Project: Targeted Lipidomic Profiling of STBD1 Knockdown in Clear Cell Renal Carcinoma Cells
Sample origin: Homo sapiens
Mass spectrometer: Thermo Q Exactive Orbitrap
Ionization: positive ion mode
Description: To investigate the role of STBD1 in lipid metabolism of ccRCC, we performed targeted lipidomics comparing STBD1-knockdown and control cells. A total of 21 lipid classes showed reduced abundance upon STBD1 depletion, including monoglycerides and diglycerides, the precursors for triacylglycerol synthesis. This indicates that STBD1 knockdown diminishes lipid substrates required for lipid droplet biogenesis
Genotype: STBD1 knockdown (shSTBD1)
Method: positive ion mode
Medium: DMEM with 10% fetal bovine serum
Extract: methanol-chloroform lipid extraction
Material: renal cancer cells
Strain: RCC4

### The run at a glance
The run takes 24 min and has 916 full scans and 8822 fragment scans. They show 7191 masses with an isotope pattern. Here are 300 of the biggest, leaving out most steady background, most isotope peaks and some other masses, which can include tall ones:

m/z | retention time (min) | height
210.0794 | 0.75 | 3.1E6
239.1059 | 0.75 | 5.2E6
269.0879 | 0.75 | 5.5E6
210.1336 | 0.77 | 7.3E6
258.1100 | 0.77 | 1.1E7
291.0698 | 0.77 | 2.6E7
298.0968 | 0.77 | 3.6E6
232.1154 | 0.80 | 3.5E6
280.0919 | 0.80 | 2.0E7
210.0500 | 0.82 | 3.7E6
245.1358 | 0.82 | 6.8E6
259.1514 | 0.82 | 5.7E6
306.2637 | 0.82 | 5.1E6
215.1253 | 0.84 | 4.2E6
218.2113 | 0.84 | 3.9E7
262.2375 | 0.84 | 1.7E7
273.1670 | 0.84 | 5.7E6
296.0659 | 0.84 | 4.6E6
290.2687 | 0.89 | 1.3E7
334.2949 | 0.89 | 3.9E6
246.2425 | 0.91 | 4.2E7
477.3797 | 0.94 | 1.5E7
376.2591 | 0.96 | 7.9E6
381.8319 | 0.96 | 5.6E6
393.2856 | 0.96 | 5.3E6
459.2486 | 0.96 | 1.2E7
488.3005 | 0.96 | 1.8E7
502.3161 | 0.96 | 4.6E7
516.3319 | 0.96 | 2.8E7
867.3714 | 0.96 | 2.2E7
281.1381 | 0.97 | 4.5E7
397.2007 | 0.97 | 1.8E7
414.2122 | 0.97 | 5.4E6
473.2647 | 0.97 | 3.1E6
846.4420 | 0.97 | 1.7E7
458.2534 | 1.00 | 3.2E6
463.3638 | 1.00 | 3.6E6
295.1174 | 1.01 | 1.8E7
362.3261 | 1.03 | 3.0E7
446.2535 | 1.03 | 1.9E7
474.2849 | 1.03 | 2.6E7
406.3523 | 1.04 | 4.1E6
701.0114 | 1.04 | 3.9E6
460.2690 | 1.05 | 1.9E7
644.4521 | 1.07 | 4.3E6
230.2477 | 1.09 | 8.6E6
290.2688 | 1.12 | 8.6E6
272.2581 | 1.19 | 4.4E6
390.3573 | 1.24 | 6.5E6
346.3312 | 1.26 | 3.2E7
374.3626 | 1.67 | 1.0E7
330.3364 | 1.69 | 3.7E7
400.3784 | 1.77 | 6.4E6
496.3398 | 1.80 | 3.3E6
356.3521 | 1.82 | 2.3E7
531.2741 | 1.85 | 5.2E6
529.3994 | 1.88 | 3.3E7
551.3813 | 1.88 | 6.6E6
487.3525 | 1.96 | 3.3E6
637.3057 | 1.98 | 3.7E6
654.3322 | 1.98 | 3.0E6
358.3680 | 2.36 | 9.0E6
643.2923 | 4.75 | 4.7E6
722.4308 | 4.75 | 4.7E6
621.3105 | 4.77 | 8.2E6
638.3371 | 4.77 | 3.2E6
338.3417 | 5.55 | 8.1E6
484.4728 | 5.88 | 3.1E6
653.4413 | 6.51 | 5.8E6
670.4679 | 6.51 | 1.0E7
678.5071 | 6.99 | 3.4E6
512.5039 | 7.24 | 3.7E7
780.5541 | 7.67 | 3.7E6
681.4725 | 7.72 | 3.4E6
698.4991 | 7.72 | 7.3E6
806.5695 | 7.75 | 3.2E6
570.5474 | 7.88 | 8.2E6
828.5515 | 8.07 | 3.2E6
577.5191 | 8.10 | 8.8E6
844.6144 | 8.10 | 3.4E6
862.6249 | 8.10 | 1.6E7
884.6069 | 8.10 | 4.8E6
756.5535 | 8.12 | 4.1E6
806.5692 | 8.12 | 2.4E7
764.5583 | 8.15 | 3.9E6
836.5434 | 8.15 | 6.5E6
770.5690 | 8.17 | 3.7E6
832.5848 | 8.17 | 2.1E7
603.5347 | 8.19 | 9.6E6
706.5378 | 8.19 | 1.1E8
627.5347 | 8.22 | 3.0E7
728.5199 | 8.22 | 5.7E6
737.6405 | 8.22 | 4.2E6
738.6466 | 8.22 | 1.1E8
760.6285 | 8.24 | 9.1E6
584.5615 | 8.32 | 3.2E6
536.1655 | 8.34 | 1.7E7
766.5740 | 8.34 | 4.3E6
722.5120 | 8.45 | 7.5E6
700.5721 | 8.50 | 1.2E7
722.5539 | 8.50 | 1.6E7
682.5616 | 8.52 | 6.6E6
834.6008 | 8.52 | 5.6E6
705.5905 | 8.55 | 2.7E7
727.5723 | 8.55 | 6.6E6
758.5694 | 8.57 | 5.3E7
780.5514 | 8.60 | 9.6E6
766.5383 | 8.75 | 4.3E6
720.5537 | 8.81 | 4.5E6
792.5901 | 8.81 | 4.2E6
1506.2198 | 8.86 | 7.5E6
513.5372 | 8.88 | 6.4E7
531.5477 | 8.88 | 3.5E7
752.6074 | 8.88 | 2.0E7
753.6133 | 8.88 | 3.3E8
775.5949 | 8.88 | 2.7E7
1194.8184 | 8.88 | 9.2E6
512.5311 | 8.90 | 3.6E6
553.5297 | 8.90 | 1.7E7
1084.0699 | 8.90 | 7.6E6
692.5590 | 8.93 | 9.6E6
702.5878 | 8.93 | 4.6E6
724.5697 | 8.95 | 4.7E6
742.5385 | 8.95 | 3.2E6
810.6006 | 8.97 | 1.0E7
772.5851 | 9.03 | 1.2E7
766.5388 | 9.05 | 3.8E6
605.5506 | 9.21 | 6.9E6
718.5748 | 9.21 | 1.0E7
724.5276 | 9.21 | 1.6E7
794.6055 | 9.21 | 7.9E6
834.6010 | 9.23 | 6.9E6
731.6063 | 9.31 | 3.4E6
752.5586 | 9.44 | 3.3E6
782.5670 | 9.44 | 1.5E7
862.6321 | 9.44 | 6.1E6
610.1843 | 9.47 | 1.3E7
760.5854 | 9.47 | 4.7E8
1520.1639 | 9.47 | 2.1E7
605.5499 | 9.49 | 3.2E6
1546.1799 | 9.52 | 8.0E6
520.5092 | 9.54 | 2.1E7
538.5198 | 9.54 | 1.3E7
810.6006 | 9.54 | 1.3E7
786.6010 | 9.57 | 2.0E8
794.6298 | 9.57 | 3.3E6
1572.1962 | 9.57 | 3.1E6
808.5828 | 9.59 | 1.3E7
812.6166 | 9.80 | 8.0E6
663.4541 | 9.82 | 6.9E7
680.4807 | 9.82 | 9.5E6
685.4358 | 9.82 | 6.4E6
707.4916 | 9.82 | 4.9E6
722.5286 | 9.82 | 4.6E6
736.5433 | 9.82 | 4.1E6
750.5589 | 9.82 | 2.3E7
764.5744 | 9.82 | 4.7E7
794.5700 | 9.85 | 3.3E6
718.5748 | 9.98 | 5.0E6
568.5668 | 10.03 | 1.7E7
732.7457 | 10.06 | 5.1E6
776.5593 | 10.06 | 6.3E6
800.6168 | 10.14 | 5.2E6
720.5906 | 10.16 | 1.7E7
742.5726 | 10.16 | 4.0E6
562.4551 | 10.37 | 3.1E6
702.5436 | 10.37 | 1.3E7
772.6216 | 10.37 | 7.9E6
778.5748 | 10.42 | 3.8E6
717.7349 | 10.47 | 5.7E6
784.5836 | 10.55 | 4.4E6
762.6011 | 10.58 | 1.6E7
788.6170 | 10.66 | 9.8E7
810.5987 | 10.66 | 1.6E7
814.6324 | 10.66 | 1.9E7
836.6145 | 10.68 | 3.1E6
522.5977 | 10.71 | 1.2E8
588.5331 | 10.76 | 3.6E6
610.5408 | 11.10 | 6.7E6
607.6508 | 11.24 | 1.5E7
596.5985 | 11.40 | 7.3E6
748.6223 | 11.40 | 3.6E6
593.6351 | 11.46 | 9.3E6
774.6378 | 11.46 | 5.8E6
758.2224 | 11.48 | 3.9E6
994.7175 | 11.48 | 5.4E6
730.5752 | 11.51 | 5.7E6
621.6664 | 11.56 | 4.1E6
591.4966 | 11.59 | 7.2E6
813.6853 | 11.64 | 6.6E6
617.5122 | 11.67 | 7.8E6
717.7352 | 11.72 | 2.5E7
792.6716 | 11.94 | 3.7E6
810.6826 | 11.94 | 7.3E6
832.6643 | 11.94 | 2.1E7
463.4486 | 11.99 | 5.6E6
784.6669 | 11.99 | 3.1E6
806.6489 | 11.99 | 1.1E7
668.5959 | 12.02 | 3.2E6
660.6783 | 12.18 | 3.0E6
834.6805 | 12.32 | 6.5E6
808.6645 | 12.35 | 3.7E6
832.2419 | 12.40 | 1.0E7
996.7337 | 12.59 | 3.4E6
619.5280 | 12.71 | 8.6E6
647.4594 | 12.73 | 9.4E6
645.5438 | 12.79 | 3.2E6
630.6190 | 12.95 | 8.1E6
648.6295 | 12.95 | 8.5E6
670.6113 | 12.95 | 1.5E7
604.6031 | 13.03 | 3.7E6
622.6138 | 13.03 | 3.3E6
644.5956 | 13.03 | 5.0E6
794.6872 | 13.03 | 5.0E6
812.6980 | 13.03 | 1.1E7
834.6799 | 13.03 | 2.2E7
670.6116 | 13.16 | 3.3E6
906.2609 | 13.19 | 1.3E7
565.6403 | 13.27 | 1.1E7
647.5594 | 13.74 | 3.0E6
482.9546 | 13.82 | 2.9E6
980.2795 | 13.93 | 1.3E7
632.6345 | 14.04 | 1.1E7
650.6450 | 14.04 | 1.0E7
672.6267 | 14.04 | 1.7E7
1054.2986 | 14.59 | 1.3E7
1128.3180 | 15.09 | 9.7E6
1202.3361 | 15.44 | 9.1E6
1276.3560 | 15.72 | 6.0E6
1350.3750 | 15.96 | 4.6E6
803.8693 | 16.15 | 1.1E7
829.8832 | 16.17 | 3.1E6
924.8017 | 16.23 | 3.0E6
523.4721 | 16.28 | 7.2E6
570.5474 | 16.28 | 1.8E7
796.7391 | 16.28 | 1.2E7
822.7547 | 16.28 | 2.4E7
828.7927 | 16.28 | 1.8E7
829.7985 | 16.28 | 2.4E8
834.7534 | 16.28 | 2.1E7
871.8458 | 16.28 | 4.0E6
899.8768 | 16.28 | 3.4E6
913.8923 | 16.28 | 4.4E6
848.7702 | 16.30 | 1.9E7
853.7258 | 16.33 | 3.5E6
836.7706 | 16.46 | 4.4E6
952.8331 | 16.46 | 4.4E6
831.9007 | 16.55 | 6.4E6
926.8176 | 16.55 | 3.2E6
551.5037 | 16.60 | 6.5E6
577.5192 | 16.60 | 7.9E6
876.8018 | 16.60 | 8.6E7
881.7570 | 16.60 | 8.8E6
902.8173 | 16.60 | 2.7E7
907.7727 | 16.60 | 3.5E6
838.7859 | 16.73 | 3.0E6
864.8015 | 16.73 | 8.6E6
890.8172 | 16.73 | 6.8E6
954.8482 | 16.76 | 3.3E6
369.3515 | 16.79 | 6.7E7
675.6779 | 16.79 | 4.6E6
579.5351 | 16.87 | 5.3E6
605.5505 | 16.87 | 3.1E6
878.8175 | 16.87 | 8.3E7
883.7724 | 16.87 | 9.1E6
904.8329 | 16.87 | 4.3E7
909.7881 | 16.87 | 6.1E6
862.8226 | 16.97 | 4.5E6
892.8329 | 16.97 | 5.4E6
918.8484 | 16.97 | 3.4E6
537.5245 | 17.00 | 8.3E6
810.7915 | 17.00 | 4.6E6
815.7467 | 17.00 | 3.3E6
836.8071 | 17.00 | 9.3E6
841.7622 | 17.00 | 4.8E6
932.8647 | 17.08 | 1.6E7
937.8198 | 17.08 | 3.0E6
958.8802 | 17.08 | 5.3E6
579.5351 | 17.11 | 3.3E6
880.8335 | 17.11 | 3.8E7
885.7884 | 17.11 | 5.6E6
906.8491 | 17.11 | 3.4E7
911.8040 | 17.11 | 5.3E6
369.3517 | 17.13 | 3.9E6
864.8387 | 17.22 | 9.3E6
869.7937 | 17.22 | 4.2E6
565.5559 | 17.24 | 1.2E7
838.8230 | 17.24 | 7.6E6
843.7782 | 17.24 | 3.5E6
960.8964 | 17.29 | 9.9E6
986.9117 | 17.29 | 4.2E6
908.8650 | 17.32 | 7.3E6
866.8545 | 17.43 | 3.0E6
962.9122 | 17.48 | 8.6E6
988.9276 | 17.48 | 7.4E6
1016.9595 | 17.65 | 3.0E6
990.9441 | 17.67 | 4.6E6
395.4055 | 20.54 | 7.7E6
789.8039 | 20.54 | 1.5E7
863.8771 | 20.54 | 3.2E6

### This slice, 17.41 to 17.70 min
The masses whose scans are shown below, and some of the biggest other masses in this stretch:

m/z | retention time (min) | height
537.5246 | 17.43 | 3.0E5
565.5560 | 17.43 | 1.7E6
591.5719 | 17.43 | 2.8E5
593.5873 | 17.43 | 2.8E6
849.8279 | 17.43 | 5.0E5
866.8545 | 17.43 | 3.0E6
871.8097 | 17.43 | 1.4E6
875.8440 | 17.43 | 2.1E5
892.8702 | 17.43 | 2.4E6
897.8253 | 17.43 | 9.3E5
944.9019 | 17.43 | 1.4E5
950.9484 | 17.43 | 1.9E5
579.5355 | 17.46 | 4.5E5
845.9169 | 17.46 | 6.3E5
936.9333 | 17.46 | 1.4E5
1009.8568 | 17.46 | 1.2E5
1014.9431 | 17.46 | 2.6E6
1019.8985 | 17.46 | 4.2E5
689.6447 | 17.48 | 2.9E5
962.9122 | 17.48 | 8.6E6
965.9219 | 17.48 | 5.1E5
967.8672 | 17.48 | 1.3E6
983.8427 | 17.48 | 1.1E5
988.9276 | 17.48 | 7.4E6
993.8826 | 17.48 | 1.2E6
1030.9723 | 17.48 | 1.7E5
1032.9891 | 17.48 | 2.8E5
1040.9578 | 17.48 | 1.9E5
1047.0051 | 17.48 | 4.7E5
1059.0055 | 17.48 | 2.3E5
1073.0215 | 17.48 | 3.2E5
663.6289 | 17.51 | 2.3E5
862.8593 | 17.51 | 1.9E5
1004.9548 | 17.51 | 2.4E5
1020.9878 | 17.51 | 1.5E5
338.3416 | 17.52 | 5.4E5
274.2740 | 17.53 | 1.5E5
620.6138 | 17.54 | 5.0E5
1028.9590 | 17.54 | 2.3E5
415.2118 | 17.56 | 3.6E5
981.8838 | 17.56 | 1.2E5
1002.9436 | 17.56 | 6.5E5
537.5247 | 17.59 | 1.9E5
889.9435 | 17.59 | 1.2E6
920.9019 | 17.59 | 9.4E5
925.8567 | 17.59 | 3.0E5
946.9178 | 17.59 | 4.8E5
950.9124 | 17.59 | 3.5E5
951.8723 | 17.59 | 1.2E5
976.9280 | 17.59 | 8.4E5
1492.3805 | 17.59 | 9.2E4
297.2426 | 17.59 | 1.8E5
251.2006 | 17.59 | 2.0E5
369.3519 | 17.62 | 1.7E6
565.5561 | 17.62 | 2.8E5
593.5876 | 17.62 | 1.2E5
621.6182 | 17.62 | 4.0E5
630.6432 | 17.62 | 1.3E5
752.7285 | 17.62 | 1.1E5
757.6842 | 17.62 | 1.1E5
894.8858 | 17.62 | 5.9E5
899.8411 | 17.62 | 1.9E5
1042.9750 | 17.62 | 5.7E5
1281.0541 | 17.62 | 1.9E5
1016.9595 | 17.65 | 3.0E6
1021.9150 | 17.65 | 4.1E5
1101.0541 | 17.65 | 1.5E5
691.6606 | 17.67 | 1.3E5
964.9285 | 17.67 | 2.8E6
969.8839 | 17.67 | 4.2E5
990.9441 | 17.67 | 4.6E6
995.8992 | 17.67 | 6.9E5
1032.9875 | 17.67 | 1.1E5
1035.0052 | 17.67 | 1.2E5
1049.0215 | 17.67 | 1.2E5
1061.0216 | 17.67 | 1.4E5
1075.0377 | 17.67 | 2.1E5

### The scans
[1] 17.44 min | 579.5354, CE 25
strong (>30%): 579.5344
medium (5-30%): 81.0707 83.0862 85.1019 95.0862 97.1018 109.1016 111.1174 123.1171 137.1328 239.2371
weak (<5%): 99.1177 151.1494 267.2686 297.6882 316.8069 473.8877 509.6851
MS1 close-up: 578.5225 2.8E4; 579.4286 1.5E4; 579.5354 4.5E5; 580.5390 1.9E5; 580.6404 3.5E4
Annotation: Ion formula C37H71O4+; adduct and structure open. (p = 0.99). Class: Glycerolipids.
Fragment ions: m/z 579.5344 C37H71O4+ precursor | m/z 267.2686 C18H35O+ | m/z 151.1494 C11H19+ | m/z 137.1328 C10H17+ | m/z 123.1171 C9H15+ | m/z 111.1174 C8H15+ | m/z 109.1016 C8H13+ | m/z 99.1177 C7H15+ | m/z 97.1018 C7H13+ | m/z 95.0862 C7H11+ | m/z 85.1019 C6H13+ | m/z 83.0862 C6H11+ | m/z 81.0707 C6H9+

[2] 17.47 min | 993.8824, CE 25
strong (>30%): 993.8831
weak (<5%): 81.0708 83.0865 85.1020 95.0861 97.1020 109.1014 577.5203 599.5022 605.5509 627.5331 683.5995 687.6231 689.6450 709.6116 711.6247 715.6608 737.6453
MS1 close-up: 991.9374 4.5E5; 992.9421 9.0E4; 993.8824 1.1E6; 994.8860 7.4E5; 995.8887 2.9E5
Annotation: Tentative composition C63H118NaO6+. (p = 0.86). Class: Glycerolipids.
Fragment ions: m/z 993.8831 C63H118NaO6+ precursor | m/z 737.6453 C47H86NaO4+ | m/z 715.6608 C45H88NaO4+ | m/z 709.6116 C45H82NaO4+ | m/z 689.6450 C43H86NaO4+ | m/z 627.5331 C39H72NaO4+ | m/z 605.5509 C37H74NaO4+ | m/z 599.5022 C37H68NaO4+ | m/z 109.1014 C8H13+ | m/z 97.1020 C7H13+ | m/z 95.0861 C7H11+ | m/z 85.1020 C6H13+ | m/z 83.0865 C6H11+ | m/z 81.0708 C6H9+

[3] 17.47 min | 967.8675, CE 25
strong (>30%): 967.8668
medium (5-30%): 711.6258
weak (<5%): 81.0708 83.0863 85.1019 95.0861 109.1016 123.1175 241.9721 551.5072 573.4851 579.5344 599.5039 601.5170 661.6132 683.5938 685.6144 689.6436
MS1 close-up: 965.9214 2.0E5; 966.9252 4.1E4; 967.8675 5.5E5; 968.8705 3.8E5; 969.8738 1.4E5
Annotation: Ion formula C61H116NaO6+; adduct and structure open. (p = 0.98). Class: Glycerolipids.
Fragment ions: m/z 967.8668 C61H116NaO6+ precursor | m/z 689.6436 C43H86NaO4+ | m/z 661.6132 C41H82NaO4+ | m/z 599.5039 C37H68NaO4+ | m/z 579.5344 C35H72NaO4+ | m/z 551.5072 C35H67O4+ | m/z 123.1175 C9H15+ | m/z 109.1016 C8H13+ | m/z 95.0861 C7H11+ | m/z 85.1019 C6H13+ | m/z 83.0863 C6H11+ | m/z 81.0708 C6H9+

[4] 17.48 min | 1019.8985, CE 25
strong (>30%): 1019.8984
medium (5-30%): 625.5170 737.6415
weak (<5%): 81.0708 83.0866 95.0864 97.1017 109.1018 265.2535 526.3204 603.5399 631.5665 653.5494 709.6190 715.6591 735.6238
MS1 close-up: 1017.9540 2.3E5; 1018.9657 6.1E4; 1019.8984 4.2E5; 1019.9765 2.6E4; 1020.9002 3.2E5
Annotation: Ion formula C65H120NaO6+; adduct and structure open. (p = 0.96). Class: Glycerolipids.
Fragment ions: m/z 1019.8984 C65H120NaO6+ precursor | m/z 715.6591 C45H88NaO4+ | m/z 709.6190 C47H81O4+ | m/z 653.5494 C41H74NaO4+ | m/z 631.5665 C39H76NaO4+ | m/z 603.5399 C39H71O4+ | m/z 265.2535 C18H33O+ | m/z 109.1018 C8H13+ | m/z 97.1017 C7H13+ | m/z 95.0864 C7H11+ | m/z 83.0866 C6H11+ | m/z 81.0708 C6H9+

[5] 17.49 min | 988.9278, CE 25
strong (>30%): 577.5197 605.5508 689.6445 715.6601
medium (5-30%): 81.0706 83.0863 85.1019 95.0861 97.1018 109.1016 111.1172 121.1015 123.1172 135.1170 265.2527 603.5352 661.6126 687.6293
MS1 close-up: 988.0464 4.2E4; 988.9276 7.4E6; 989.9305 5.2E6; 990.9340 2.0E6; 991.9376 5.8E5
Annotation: Elutes with scan 2, and together they fit one molecule, C63H118O6, as [M+Na]+ there and [M+NH4]+ here. Lipid: TG 60:2 (C63H118O6, [M+NH4]+). Only the total of carbons and double bonds is known.
Fragment ions: m/z 135.1170 C10H15+ | m/z 123.1172 C9H15+ | m/z 121.1015 C9H13+ | m/z 111.1172 C8H15+ | m/z 109.1016 C8H13+ | m/z 97.1018 C7H13+ | m/z 95.0861 C7H11+ | m/z 85.1019 C6H13+ | m/z 83.0863 C6H11+ | m/z 81.0706 C6H9+

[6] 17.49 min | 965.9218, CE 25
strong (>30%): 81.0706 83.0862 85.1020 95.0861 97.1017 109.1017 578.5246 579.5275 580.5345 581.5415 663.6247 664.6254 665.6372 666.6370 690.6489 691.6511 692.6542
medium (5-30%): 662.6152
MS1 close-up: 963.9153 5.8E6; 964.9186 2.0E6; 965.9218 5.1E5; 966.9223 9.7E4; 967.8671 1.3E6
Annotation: Ion formula C60H121N2O6+; adduct and structure open. Another ion of the same compound would help confirm this. (p = 0.97).
Fragment ions: m/z 664.6254 C42H82NO4+ | m/z 580.5345 C36H70NO4+ | m/z 109.1017 C8H13+ | m/z 97.1017 C7H13+ | m/z 95.0861 C7H11+ | m/z 85.1020 C6H13+ | m/z 83.0862 C6H11+ | m/z 81.0706 C6H9+

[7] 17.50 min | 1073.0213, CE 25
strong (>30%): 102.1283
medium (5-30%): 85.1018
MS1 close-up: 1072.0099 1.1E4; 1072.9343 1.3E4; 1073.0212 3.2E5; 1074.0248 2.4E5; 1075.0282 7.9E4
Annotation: Tentative composition C69H134NO6+. (p = 0.60).
Fragment ions: m/z 85.1018 C6H13+

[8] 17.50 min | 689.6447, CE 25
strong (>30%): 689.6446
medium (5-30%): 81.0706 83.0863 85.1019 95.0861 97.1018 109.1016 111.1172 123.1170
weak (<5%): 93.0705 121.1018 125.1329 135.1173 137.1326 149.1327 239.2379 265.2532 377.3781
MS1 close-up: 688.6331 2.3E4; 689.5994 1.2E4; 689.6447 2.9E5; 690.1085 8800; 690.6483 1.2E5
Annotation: Appears at about the same time as scan 2, which has this ion among its fragments, so it may be a piece formed before the scan. From this scan alone: Tentative composition C45H85O4+. (p = 0.88).
Fragment ions: m/z 689.6446 C45H85O4+ precursor | m/z 265.2532 C18H33O+ | m/z 239.2379 C16H31O+ | m/z 149.1327 C11H17+ | m/z 137.1326 C10H17+ | m/z 135.1173 C10H15+ | m/z 125.1329 C9H17+ | m/z 123.1170 C9H15+ | m/z 121.1018 C9H13+ | m/z 111.1172 C8H15+ | m/z 109.1016 C8H13+ | m/z 97.1018 C7H13+ | m/z 95.0861 C7H11+ | m/z 93.0705 C7H9+ | m/z 85.1019 C6H13+ | m/z 83.0863 C6H11+ | m/z 81.0706 C6H9+

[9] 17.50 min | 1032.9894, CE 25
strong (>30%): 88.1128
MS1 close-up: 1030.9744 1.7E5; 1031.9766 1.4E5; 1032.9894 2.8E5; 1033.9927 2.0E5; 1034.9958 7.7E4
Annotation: Tentative composition C66H130NO6+. (p = 0.72)

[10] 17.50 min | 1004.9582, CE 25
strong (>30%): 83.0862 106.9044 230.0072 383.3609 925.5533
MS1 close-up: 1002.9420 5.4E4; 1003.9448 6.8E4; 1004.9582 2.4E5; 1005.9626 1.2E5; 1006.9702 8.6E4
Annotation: Tentative composition C64H126NO6+. Some main peaks are unassigned, so the spectrum may be mixed.

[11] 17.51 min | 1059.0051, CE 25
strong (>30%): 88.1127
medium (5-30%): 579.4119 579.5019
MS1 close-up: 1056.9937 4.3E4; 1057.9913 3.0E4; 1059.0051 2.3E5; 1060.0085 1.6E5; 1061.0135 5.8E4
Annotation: Tentative composition C68H132NO6+. (p = 0.61)

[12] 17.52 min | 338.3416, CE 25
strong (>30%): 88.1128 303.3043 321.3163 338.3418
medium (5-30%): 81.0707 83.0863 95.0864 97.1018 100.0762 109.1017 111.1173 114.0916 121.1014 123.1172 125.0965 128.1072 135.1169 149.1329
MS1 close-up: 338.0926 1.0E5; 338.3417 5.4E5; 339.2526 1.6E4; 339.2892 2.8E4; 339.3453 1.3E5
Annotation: C22H44NO+; most likely C22H43NO as [M+H]+. No structure assigned. (p = 0.95). Class: Fatty Acyls.
Fragment ions: m/z 338.3418 C22H44NO+ precursor | m/z 321.3163 C22H41O+ (loss of NH3) | m/z 149.1329 C11H17+ | m/z 135.1169 C10H15+ | m/z 128.1072 C7H14NO+ | m/z 125.0965 C8H13O+ | m/z 123.1172 C9H15+ | m/z 121.1014 C9H13+ | m/z 114.0916 C6H12NO+ | m/z 111.1173 C8H15+ | m/z 109.1017 C8H13+ | m/z 100.0762 C5H10NO+ | m/z 97.1018 C7H13+ | m/z 95.0864 C7H11+ | m/z 88.1128 C5H14N+ | m/z 83.0863 C6H11+ | m/z 81.0707 C6H9+

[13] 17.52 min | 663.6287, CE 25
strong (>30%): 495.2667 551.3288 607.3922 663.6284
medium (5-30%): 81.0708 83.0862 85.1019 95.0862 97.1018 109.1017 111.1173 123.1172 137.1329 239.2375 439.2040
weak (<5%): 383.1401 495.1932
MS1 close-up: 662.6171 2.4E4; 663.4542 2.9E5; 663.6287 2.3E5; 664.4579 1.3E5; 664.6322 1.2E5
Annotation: By mass alone: 137.1329 C10H17+, 123.1172 C9H15+, 111.1173 C8H15+, 109.1017 C8H13+, 97.1018 C7H13+, 95.0862 C7H11+, 85.1019 C6H13+, 83.0862 C6H11+, 81.0708 C6H9+. The spectrum may be mixed.

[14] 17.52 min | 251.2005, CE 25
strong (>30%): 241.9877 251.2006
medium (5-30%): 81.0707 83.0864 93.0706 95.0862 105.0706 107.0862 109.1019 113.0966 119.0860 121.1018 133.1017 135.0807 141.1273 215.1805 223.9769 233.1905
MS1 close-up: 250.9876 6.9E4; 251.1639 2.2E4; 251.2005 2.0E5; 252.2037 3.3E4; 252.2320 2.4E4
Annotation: Ion formula C16H27O2+; adduct and structure open.

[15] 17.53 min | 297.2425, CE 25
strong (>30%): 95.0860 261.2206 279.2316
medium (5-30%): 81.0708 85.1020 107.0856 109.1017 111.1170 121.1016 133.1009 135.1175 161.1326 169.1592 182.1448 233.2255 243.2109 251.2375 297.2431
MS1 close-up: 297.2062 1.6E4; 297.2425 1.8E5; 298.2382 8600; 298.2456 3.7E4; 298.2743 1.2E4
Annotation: Ion formula C18H33O3+; adduct and structure open. (p = 1.00).
Fragment ions: m/z 297.2431 C18H33O3+ precursor | m/z 251.2375 C17H31O+ (loss of CH2O2) | m/z 169.1592 C11H21O+ | m/z 161.1326 C12H17+ | m/z 135.1175 C10H15+ | m/z 133.1009 C10H13+ | m/z 121.1016 C9H13+ | m/z 111.1170 C8H15+ | m/z 109.1017 C8H13+ | m/z 107.0856 C8H11+ | m/z 95.0860 C7H11+ | m/z 85.1020 C6H13+ | m/z 81.0708 C6H9+

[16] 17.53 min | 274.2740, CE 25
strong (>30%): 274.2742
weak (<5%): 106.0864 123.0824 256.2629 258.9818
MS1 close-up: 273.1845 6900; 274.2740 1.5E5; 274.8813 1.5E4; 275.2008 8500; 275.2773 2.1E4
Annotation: Ion formula C16H36NO2+; adduct and structure open.

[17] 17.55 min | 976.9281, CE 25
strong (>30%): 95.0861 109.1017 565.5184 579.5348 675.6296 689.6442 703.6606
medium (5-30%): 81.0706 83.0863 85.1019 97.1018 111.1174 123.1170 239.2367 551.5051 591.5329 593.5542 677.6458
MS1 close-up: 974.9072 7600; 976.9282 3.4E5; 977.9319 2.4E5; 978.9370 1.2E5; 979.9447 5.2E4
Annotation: triacylglycerol; TG 59:1; C62H118O6; [M+NH4]+. Only the total of carbons and double bonds is known.
Fragment ions: m/z 677.6458 C44H85O4+ | m/z 675.6296 C44H83O4+ | m/z 593.5542 C38H73O4+ | m/z 551.5051 C35H67O4+ | m/z 123.1170 C9H15+ | m/z 111.1174 C8H15+ | m/z 109.1017 C8H13+ | m/z 97.1018 C7H13+ | m/z 95.0861 C7H11+ | m/z 85.1019 C6H13+ | m/z 83.0863 C6H11+ | m/z 81.0706 C6H9+

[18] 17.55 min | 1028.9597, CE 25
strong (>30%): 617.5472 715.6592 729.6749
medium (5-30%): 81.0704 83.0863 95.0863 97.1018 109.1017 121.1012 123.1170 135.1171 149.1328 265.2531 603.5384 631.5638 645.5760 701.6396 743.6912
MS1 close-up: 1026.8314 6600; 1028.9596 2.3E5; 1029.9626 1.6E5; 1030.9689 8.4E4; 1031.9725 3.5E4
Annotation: Tentative composition C66H126NO6+.

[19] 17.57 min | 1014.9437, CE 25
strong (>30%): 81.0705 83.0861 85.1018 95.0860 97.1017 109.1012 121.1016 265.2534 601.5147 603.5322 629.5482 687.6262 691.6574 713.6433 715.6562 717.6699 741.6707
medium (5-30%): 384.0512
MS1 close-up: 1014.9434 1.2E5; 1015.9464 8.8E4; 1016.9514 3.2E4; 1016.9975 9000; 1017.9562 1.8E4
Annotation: Ion formula C65H124NO6+; adduct and structure open.

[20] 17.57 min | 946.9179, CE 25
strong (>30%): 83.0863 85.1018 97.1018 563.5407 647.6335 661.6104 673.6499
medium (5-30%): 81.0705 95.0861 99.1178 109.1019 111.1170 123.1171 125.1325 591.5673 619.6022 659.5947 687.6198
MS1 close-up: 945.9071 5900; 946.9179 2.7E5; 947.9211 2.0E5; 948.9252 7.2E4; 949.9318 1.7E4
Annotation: Ion formula C61H120NO5+; adduct and structure open. (p = 0.92). Class: Glycerolipids.
Fragment ions: m/z 563.5407 C37H71O3+ | m/z 125.1325 C9H17+ | m/z 123.1171 C9H15+ | m/z 111.1170 C8H15+ | m/z 109.1019 C8H13+ | m/z 99.1178 C7H15+ | m/z 97.1018 C7H13+ | m/z 95.0861 C7H11+ | m/z 85.1018 C6H13+ | m/z 83.0863 C6H11+ | m/z 81.0705 C6H9+

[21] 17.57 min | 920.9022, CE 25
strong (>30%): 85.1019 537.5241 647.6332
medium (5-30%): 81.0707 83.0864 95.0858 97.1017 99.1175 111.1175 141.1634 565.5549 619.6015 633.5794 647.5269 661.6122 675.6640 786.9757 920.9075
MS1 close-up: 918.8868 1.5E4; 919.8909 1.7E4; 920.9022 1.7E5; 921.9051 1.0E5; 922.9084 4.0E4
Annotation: By mass alone: 111.1175 C8H15+, 99.1175 C7H15+, 97.1017 C7H13+, 95.0858 C7H11+, 85.1019 C6H13+, 83.0864 C6H11+, 81.0707 C6H9+. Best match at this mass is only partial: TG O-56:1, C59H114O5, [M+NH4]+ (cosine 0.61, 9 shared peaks).

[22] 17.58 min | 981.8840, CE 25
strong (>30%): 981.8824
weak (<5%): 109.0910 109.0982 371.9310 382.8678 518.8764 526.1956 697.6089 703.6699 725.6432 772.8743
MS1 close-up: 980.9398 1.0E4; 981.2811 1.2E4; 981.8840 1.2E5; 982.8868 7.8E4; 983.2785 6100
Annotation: Elutes with scan 17, and the two masses fit one molecule, C62H118O6, as [M+NH4]+ there and [M+Na]+ here. The ion is then C62H118NaO6+.

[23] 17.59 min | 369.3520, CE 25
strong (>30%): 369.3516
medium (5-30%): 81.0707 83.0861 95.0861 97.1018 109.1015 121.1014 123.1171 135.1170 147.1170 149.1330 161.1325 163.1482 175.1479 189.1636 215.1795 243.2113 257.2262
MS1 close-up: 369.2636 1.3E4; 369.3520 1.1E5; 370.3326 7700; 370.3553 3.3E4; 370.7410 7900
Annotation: Tentatively 5-beta-cholestan-3-beta,6-beta-diol, CC(C)CCCC(C)C1CCC2C3CC(O)C4CC(O)CCC4(C)C3CCC12C or a related isomer (C27H48O2, [M+H-2H2O]+). (p = 0.68). Class: Steroids and steroid derivatives.
Fragment ions: m/z 369.3516 C27H45+ precursor | m/z 243.2113 C18H27+ | m/z 163.1482 C12H19+ | m/z 161.1325 C12H17+ | m/z 149.1330 C11H17+ | m/z 147.1170 C11H15+ | m/z 135.1170 C10H15+ | m/z 123.1171 C9H15+ | m/z 121.1014 C9H13+ | m/z 109.1015 C8H13+ | m/z 97.1018 C7H13+ | m/z 95.0861 C7H11+ | m/z 83.0861 C6H11+ | m/z 81.0707 C6H9+

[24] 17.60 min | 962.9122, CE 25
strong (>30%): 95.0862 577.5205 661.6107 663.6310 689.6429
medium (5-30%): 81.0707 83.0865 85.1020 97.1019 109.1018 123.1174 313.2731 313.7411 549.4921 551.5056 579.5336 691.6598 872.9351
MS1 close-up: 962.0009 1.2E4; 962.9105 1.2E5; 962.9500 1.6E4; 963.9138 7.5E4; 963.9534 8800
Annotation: Comes out with scan 3, and together they fit one molecule, C61H116O6, as [M+Na]+ there and [M+NH4]+ here. That would make the ion C61H120NO6+.
Fragment ions: m/z 663.6310 C43H83O4+ | m/z 577.5205 C37H69O4+ | m/z 551.5056 C35H67O4+ | m/z 549.4921 C35H65O4+ | m/z 123.1174 C9H15+ | m/z 109.1018 C8H13+ | m/z 97.1019 C7H13+ | m/z 95.0862 C7H11+ | m/z 85.1020 C6H13+ | m/z 83.0865 C6H11+ | m/z 81.0707 C6H9+

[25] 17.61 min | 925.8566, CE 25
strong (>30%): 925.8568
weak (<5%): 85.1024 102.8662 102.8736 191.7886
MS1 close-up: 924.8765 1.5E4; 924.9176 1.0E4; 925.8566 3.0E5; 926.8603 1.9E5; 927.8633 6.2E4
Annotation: Ion formula C59H114NaO5+; adduct and structure open. Another ion of the same compound would help confirm this.

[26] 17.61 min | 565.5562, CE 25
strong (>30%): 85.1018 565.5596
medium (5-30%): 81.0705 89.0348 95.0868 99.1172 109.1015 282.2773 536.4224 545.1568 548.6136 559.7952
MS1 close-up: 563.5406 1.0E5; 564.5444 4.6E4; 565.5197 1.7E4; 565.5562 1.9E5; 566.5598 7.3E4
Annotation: Tentative composition C37H73O3+. A better scan would help confirm this. (p = 0.86).
Fragment ions: m/z 565.5596 C37H73O3+ precursor | m/z 109.1015 C8H13+ | m/z 99.1172 C7H15+ | m/z 95.0868 C7H11+ | m/z 85.1018 C6H13+ | m/z 81.0705 C6H9+

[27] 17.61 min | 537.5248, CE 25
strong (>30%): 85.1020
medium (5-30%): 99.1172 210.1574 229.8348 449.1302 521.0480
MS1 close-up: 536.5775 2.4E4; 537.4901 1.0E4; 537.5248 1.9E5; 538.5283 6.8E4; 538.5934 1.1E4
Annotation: Tentative composition C35H69O3+. A better scan would help confirm this. (p = 0.85).
Fragment ions: m/z 99.1172 C7H15+ | m/z 85.1020 C6H13+

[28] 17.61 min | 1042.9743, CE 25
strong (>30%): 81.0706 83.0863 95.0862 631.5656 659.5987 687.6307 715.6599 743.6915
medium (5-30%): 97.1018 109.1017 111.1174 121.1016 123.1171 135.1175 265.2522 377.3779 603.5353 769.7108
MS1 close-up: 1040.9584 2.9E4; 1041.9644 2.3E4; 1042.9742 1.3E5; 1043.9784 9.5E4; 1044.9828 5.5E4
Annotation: Ion formula C67H128NO6+; adduct and structure open. (p = 0.99). Class: Glycerolipids.
Fragment ions: m/z 769.7108 C51H93O4+ | m/z 687.6307 C45H83O4+ | m/z 659.5987 C43H79O4+ | m/z 135.1175 C10H15+ | m/z 123.1171 C9H15+ | m/z 121.1016 C9H13+ | m/z 111.1174 C8H15+ | m/z 109.1017 C8H13+ | m/z 97.1018 C7H13+ | m/z 95.0862 C7H11+ | m/z 83.0863 C6H11+ | m/z 81.0706 C6H9+

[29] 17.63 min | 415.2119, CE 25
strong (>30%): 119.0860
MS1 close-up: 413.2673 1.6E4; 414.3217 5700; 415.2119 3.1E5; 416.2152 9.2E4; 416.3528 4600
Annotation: Tentative composition C24H31O6+. (p = 0.80).
Chance of each structure for C24H30O6 [M+H]+: Dimethyldibenzylidene sorbitol, Cc1ccc(C2OC3COC(c4ccc(C)c(C)c4)OC3C(C(O)CO)O2)cc1C, p=12% | CCc1ccc(C2OC3COC(c4ccc(CC)cc4)OC3C(C(O)CO)O2)cc1, p=6% | none of these, p=82%
Fragment ions: m/z 119.0860 C9H11+

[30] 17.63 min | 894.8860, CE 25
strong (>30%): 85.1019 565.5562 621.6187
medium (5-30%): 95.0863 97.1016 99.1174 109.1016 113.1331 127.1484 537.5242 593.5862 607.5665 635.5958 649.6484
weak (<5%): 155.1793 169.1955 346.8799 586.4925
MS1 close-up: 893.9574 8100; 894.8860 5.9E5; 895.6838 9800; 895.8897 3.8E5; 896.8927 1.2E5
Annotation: Ion formula C57H116NO5+; adduct and structure open.

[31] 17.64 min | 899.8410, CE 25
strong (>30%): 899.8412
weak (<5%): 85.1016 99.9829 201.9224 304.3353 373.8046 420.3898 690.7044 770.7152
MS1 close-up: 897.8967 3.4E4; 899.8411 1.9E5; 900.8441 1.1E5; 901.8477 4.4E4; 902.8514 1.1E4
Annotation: Ion formula C57H112NaO5+; adduct and structure open. Another ion of the same compound would help confirm this.

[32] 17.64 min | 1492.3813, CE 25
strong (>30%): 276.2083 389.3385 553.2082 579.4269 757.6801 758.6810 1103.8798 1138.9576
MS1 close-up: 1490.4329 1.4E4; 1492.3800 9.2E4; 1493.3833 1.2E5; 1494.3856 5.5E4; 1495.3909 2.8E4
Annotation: Tentative composition C102H180NaO4+. Another ion of the same compound would help confirm this. Some main peaks are unassigned, so the spectrum may be mixed.

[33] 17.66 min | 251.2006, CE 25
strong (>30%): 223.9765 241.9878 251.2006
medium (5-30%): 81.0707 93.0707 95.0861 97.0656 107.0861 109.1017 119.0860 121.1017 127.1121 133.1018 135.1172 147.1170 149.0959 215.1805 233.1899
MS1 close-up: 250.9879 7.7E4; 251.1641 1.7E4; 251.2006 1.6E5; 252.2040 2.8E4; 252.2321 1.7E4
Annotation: Ion formula C16H27O2+; adduct and structure open.

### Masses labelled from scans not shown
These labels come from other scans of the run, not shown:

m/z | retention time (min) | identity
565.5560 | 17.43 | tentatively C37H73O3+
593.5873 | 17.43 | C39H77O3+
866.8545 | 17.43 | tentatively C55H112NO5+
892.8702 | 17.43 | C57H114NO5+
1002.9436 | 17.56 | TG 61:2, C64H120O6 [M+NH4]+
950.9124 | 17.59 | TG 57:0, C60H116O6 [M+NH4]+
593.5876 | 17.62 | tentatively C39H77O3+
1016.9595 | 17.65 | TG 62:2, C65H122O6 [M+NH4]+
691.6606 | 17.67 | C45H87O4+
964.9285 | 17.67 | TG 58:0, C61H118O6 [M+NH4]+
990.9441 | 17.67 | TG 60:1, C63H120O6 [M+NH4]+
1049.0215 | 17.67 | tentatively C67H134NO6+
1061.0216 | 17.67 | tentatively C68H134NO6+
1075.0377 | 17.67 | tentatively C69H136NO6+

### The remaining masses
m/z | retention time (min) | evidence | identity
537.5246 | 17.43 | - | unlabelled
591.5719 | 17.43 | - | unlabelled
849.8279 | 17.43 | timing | probably [M+H]+ of the molecule that gives 866.8545 (tentatively C55H108O5)
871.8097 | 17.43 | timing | probably [M+Na]+ of the molecule that gives 866.8545 (tentatively C55H108O5)
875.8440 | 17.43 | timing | probably [M+H]+ of the molecule that gives 892.8702 (C57H110O5)
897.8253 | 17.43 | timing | probably [M+Na]+ of the molecule that gives 892.8702 (C57H110O5)
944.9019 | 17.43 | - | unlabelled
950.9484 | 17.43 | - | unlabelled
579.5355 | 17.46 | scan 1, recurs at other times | C37H71O4+ (perhaps background, or a peak's tail)
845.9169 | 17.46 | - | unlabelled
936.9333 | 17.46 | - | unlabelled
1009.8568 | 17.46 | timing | probably [M+K]+ of the molecule that gives 988.9276 (TG 60:2)
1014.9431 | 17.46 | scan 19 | probably C65H124NO6+
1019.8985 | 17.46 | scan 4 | C65H120NaO6+
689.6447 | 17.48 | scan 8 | tentatively C45H85O4+
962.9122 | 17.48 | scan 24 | C61H120NO6+, which with 967.8672, 983.8427 and 663.6289 fits [M+NH4]+ of C61H116O6
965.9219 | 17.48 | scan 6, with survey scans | probably an isotope peak of 962.9122, and not the ion that its scan alone suggests
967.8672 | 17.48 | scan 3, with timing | probably [M+Na]+ of the molecule that gives 962.9122 (C61H116O6)
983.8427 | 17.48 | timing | probably [M+K]+ of the molecule that gives 962.9122 (C61H116O6)
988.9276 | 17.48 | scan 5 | TG 60:2, C63H118O6 [M+NH4]+
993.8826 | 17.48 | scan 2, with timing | probably [M+Na]+ of the molecule that gives 988.9276 (TG 60:2)
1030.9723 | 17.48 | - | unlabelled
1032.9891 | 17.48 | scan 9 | tentatively C66H130NO6+
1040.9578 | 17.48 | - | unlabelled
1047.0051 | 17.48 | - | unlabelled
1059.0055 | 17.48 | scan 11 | tentatively C68H132NO6+
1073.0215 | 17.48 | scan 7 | tentatively C69H134NO6+
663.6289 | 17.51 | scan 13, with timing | probably an in-source fragment of the molecule that gives 962.9122 (C61H116O6)
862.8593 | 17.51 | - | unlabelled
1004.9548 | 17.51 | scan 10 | tentatively C64H126NO6+ (the spectrum may be mixed)
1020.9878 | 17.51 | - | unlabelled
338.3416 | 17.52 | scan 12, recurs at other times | probably C22H43NO [M+H]+ (perhaps background, or a peak's tail)
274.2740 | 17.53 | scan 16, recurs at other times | probably C16H36NO2+ (perhaps background, or a peak's tail)
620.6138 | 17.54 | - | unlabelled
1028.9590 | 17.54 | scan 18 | tentatively C66H126NO6+
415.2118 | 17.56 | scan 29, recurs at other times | tentatively C24H31O6+ (perhaps background, or a peak's tail)
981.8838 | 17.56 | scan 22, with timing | probably [M+Na]+ of the molecule that gives 976.9280 (TG 59:1)
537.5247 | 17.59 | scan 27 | tentatively C35H69O3+
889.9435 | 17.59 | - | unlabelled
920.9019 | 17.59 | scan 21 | unlabelled
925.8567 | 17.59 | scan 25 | probably C59H114NaO5+
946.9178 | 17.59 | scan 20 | C61H120NO5+
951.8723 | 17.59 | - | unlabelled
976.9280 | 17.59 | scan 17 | TG 59:1, C62H118O6 [M+NH4]+
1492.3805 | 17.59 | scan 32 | tentatively C102H180NaO4+ (the spectrum may be mixed)
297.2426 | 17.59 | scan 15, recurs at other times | C18H33O3+ (perhaps background, or a peak's tail)
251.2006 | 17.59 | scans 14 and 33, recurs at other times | probably C16H27O2+ (perhaps background, or a peak's tail)
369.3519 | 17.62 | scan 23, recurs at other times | tentatively 5-beta-cholestan-3-beta,6-beta-diol or an isomer, C27H48O2 [M+H-2H2O]+ (perhaps background, or a peak's tail)
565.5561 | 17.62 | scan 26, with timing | C37H73O3+, probably an in-source fragment of the molecule that gives 894.8858 (C57H116NO5+)
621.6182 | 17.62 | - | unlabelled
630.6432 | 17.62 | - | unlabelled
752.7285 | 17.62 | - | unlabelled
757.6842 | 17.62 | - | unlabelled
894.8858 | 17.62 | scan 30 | probably C57H116NO5+
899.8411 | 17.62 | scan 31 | probably C57H112NaO5+
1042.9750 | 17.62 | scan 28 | C67H128NO6+
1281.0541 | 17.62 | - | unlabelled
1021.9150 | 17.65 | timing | probably [M+Na]+ of the molecule that gives 1016.9595 (TG 62:2)
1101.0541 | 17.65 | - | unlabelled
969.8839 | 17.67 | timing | probably [M+Na]+ of the molecule that gives 964.9285 (TG 58:0)
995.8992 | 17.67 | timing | probably [M+Na]+ of the molecule that gives 990.9441 (TG 60:1)
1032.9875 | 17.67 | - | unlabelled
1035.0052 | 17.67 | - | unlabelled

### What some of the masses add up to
- At 17.43 min, 3 masses probably come from one molecule, C55H108O5: 866.8545 [M+NH4]+, 849.8279 [M+H]+ and 871.8097 [M+Na]+.
- At 17.43 min, 3 masses probably come from one molecule, C57H110O5: 892.8702 [M+NH4]+, 875.8440 [M+H]+ and 897.8253 [M+Na]+.
- At 17.48 min, 3 masses probably come from one molecule, TG 60:2 (C63H118O6): 988.9276 [M+NH4]+, 993.8826 [M+Na]+ and 1009.8568 [M+K]+.
- At 17.48 min, 4 masses probably come from one molecule, C61H116O6: 962.9122 [M+NH4]+, 967.8672 [M+Na]+, 983.8427 [M+K]+ and 663.6289 fragment.
- At 17.59 min, 2 masses probably come from one molecule, TG 59:1 (C62H118O6): 976.9280 [M+NH4]+ and 981.8838 [M+Na]+.
- At 17.65 min, 2 masses probably come from one molecule, TG 62:2 (C65H122O6): 1016.9595 [M+NH4]+ and 1021.9150 [M+Na]+.
- At 17.67 min, 2 masses probably come from one molecule, TG 60:1 (C63H120O6): 990.9441 [M+NH4]+ and 995.8992 [M+Na]+.
- At 17.67 min, 2 masses probably come from one molecule, TG 58:0 (C61H118O6): 964.9285 [M+NH4]+ and 969.8839 [M+Na]+.